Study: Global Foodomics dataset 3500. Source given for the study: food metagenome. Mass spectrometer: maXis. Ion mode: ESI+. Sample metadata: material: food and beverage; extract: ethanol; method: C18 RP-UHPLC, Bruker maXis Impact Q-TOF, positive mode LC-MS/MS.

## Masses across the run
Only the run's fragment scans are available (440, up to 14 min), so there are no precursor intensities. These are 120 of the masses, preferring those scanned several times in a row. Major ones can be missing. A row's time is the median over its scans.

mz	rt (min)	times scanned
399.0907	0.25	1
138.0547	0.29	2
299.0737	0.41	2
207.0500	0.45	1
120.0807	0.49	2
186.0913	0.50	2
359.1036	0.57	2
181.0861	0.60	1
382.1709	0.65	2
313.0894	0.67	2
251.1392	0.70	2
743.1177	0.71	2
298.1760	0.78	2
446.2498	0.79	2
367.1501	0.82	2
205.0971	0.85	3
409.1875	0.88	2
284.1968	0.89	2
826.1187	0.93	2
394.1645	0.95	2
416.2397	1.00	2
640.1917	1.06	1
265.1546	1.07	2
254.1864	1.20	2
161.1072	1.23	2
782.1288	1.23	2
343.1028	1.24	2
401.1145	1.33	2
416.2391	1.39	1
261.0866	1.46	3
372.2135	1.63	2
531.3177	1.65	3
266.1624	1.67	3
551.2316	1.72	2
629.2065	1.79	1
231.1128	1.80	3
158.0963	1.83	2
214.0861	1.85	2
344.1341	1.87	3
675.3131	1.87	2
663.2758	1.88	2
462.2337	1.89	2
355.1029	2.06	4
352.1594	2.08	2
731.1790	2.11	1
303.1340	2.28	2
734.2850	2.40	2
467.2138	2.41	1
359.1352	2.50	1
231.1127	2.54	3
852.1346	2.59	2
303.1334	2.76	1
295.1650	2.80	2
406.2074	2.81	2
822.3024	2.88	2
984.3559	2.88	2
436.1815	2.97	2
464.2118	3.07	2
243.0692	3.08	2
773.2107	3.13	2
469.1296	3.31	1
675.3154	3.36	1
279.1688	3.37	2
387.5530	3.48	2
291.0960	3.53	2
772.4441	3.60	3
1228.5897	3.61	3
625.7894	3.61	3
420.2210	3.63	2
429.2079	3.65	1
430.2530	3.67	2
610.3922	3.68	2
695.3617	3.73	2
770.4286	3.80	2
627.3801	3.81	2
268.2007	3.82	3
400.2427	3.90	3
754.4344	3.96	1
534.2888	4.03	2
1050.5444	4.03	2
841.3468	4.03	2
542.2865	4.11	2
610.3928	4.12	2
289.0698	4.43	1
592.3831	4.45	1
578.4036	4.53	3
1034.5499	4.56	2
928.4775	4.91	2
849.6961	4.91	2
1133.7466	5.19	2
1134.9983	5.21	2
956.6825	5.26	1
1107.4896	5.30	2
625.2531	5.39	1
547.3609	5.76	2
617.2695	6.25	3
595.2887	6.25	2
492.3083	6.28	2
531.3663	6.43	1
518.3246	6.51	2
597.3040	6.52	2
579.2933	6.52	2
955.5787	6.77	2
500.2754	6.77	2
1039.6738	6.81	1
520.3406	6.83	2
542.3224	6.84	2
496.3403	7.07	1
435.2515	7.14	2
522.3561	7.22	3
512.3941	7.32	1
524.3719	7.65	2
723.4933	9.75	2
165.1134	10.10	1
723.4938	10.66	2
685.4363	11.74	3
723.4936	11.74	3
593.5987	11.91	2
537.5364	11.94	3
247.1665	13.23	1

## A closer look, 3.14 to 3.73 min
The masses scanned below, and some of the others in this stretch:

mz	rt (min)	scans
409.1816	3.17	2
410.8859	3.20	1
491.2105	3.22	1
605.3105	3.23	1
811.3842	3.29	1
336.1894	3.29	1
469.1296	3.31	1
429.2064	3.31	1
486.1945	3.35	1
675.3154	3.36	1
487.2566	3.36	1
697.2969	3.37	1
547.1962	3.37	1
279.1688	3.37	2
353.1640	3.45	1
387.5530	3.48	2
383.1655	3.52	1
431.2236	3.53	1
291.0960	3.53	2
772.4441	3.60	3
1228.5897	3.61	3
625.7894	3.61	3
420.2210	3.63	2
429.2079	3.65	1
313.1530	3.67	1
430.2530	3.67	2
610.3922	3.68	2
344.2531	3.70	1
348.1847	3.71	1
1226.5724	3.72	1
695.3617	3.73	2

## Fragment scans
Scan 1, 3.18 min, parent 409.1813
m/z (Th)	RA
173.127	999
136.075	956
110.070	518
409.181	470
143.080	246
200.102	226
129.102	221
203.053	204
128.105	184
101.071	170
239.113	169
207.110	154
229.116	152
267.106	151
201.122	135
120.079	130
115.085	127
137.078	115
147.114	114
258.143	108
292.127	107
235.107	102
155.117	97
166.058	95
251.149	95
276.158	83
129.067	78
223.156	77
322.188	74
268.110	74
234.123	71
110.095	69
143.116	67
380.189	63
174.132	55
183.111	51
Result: By mass alone: 129.102 C6H13N2O+, 110.070 C5H8N3+, 101.071 C4H9N2O+. No formula scored well. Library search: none.

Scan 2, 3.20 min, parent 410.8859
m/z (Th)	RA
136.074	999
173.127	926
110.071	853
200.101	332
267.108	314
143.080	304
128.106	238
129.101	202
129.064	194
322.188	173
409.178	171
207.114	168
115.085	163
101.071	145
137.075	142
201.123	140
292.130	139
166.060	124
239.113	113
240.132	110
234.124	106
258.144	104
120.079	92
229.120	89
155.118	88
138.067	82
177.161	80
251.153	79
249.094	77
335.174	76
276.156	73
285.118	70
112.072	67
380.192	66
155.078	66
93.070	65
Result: By mass alone: 155.118 C8H15N2O+, 110.071 C5H8N3+, 101.071 C4H9N2O+, 93.070 C7H9+. No formula scored well. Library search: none.

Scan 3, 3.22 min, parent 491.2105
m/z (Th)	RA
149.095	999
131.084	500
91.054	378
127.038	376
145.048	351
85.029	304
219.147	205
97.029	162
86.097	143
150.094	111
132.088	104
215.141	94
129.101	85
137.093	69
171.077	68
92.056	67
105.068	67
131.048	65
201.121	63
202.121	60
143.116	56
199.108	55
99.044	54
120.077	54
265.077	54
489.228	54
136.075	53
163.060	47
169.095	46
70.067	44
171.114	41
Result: By mass alone: 91.054 C7H7+, 86.097 C5H12N+, 85.029 C4H5O2+. No formula scored well. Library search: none.

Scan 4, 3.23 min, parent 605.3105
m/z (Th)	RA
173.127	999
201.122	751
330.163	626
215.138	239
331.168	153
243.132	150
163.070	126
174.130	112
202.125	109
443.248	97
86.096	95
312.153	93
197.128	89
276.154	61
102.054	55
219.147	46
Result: Ion C25H45N6O11+, likely [M+H]+ of C25H44N6O11; structure open. (p = 0.99). Class: Polypeptides.
Peak assignments:
- 243.132 C9H17N5O3+•
- 215.138 C10H19N2O3+
- 201.122 C9H17N2O3+
- 197.128 C10H17N2O2+
- 163.070 C5H11N2O4+
- 102.054 C4H8NO2+
- 86.096 C5H12N+

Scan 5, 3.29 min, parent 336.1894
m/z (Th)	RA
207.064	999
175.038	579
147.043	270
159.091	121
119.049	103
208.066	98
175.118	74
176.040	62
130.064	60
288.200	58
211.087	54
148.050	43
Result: Ion C17H26N3O4+, likely [M+H]+ of C17H25N3O4; structure open. (p = 0.86).
Peak assignments:
- 175.038 C10H7O3+
- 159.091 C10H11N2+
- 148.050 C7H6N3O+
- 147.043 C9H7O2+
- 130.064 C9H8N+
- 119.049 C8H7O+
Ranked candidates for C17H25N3O4 [M+H]+:
- COc1cc(C=CC(=O)N2CCN(CCN)CC2)cc(OC)c1O 0.15
- COc1cc(C=CC(=O)NCCCCN=C(C)N)cc(OC)c1O (in silico) 0.05
- something else 0.80

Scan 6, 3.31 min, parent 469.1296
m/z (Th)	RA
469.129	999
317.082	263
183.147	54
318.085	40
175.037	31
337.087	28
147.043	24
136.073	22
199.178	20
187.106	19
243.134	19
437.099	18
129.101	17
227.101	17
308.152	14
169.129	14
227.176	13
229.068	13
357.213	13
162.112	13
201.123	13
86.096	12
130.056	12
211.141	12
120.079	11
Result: Composition C19H26NaO12+; not identified further. A better scan would help confirm this.

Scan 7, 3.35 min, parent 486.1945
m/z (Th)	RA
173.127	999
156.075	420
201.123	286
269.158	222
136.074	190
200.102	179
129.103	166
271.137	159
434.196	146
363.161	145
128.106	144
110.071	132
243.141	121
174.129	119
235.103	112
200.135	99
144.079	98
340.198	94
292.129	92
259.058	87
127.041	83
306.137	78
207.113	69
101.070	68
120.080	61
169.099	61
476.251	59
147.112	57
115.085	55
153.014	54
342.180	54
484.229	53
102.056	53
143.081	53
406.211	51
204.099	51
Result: By mass alone: 147.112 C6H15N2O2+, 143.081 C6H11N2O2+, 129.103 C6H13N2O+, 120.080 C8H10N+, 110.071 C5H8N3+, 101.070 C4H9N2O+. Ranked ion formulas (unconfirmed): C24H26F2N5O4+ 0.10. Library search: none.

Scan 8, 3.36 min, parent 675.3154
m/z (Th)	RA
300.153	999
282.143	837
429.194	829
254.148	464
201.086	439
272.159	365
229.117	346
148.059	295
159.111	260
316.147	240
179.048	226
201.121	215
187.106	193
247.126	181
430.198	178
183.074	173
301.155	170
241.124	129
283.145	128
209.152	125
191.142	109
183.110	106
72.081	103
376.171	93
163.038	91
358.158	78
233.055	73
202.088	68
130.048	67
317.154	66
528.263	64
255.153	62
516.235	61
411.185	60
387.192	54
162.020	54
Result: Ion C28H47N6O13+, likely [M+H]+ of C28H46N6O13; structure open. (p = 0.96).
Peak assignments:
- 516.235 C26H34N3O8+
- 387.192 C21H27N2O5+
- 376.171 C15H26N3O8+
- 272.159 C10H20N6O3+•
- 233.055 C11H9N2O4+
- 229.117 C8H15N5O3+•
- 209.152 C11H19N3O+•
- 201.086 C8H13N2O4+
- 191.142 C11H17N3+•
- 163.038 C9H7O3+
- 72.081 C4H10N+
Ranked candidates for C28H46N6O13 [M+H]+:
- CC(=O)NC(C)C(=O)NC(CO)C(=O)NC(C(=O)NC(CCC(=O)O)C(=O)NC(C(=O)NC(CCC(=O)O)C(=O)O)C(C)C)C(C)C (in silico) 0.15
- something else 0.85

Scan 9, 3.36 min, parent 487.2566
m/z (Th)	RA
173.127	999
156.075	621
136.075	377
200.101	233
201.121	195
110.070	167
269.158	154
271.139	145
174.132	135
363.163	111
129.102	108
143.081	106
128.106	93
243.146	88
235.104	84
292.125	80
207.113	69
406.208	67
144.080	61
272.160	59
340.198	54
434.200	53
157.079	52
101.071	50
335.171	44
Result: By mass alone: 143.081 C6H11N2O2+, 101.071 C4H9N2O+. No formula scored well. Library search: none.

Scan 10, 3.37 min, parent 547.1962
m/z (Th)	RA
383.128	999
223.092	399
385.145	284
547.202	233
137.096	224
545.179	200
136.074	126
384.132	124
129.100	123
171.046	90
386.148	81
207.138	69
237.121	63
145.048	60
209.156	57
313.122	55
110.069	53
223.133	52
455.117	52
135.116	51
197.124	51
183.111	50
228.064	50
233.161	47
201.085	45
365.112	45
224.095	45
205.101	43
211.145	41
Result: Mass differences fit C6H10O5 to 385.145, C12H20O10 to 223.092. No formula scored well. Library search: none.

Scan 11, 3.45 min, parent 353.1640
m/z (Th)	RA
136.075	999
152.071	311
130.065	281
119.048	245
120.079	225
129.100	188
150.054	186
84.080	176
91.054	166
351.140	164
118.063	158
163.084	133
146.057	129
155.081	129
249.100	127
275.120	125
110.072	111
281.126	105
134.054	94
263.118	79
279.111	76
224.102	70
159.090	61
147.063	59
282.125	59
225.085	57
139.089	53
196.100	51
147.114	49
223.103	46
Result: By mass alone: 152.071 C8H10NO2+, 130.065 C9H8N+, 91.054 C7H7+, 84.080 C5H10N+. No formula scored well. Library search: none.

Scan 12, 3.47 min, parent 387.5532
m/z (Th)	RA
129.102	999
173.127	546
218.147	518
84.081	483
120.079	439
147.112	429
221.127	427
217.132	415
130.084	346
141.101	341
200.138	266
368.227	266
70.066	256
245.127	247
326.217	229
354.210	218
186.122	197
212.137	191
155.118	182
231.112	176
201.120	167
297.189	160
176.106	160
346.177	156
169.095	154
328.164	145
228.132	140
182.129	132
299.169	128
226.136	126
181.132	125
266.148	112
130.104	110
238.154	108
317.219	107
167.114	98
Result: By mass alone: 147.112 C6H15N2O2+, 84.081 C5H10N+, 70.066 C4H8N+. No formula scored well. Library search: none.

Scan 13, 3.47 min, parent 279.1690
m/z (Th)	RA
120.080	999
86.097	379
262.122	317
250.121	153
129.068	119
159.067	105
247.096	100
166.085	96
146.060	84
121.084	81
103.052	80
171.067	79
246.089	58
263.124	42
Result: Tentatively H-Leu-Phe-OH, CC(C)CC(N)C(=O)NC(Cc1ccccc1)C(=O)O or a related isomer (C15H22N2O3, [M+H]+). (p = 0.59).
Peak assignments:
- 159.067 C10H9NO+•
- 146.060 C9H8NO+
- 120.080 C8H10N+
- 86.097 C5H12N+

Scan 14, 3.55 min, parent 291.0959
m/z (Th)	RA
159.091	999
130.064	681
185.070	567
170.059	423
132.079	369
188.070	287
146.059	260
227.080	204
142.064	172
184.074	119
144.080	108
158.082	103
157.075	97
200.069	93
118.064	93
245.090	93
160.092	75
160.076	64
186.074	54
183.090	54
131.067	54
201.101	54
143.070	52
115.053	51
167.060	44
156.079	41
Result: Tentatively Malonyltryptophan, O=C(O)CC(=O)NC(Cc1c[nH]c2ccccc12)C(=O)O or a related isomer (C14H14N2O5, [M+H]+). A better scan would help confirm this. (p = 0.63).
Peak assignments:
- 227.080 C13H11N2O2+ (CH2O2 + H2O lost)
- 201.101 C12H13N2O+ (C2H2O4 lost)
- 188.070 C11H10NO2+
- 185.070 C11H9N2O+
- 167.060 C11H7N2+
- 160.076 C10H10NO+
- 159.091 C10H11N2+
- 143.070 C7H11O3+
- 130.064 C9H8N+
- 118.064 C8H8N+
- 115.053 C9H7+
Ranked candidates for C14H14N2O5 [M+H]+:
- Malonyltryptophan, O=C(O)CC(=O)NC(Cc1c[nH]c2ccccc12)C(=O)O 0.46
- something else 0.54

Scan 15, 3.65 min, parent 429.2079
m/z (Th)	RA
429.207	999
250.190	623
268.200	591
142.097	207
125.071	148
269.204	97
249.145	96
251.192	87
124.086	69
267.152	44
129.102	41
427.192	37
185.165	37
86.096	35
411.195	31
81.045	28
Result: Tentative composition C19H34NaO9+. A better scan would help confirm this. (p = 0.56).
Peak assignments:
- 429.207 precursor
- 249.145 C13H22NaO3+

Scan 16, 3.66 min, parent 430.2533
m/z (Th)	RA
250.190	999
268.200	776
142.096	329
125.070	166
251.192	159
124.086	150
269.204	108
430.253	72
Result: Ion C20H36N3O7+, likely [M+H]+ of C20H35N3O7; structure open. (p = 0.99).
Peak assignments:
- 430.253 precursor
- 268.200 C14H26N3O2+
- 250.190 C14H24N3O+
- 125.070 C6H9N2O+
- 124.086 C6H10N3+
Ranked candidates for C20H35N3O7 [M+H]+:
- CCCCCCCC(=O)NC(COC1OC(CO)C(O)C(O)C1O)Cc1cnc[nH]1 (in silico) 0.22
- something else 0.78

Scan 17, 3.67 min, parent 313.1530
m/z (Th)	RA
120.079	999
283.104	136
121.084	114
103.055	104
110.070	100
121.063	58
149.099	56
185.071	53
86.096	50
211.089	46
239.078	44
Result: Composition C18H21N2O3+; not identified further. A better scan would help confirm this.

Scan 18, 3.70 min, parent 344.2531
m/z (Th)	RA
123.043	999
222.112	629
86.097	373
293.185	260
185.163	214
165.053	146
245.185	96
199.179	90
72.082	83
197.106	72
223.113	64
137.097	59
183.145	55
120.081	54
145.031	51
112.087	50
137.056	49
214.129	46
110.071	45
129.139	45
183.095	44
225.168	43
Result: Ion C17H34N3O4+, likely [M+H]+ of C17H33N3O4; structure open. A better scan would help confirm this. (p = 0.85).
Peak assignments:
- 245.185 C12H25N2O3+ (C5H9NO lost)
- 137.056 C3H9N2O4+
- 129.139 C7H17N2+
- 123.043 C7H7O2+
- 120.081 C8H10N+
- 112.087 C5H10N3+
- 110.071 C5H8N3+
- 86.097 C5H12N+

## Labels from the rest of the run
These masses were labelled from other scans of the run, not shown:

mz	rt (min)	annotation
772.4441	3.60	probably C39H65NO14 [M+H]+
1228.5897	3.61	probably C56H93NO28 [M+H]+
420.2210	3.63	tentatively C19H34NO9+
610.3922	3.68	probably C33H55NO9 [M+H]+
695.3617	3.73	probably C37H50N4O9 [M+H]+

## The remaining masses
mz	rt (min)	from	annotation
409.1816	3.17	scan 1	unassigned
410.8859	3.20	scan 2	unassigned
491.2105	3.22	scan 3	unassigned
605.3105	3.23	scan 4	probably C25H44N6O11 [M+H]+
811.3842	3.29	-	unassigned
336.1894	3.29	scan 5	probably C17H25N3O4 [M+H]+
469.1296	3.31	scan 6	probably C19H26NaO12+
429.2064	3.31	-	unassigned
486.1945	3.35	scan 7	unassigned
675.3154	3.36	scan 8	probably C28H46N6O13 [M+H]+
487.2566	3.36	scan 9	unassigned
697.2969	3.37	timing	probably [M+Na]+ of the molecule that gives 675.3154 (C28H46N6O13)
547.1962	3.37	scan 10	unassigned
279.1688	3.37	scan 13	tentatively H-Leu-Phe-OH or an isomer, C15H22N2O3 [M+H]+
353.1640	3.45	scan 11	unassigned
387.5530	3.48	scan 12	unassigned
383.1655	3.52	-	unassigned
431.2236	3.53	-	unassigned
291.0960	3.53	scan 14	tentatively Malonyltryptophan or an isomer, C14H14N2O5 [M+H]+
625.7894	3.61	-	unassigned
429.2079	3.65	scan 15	tentatively C19H34NaO9+
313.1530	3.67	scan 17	probably C18H21N2O3+
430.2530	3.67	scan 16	probably C20H35N3O7 [M+H]+
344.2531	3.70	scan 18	probably C17H33N3O4 [M+H]+
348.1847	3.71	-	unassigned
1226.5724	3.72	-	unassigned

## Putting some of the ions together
- At 3.36 min, 2 masses probably come from one molecule, C28H46N6O13: 675.3154 [M+H]+ and 697.2969 [M+Na]+.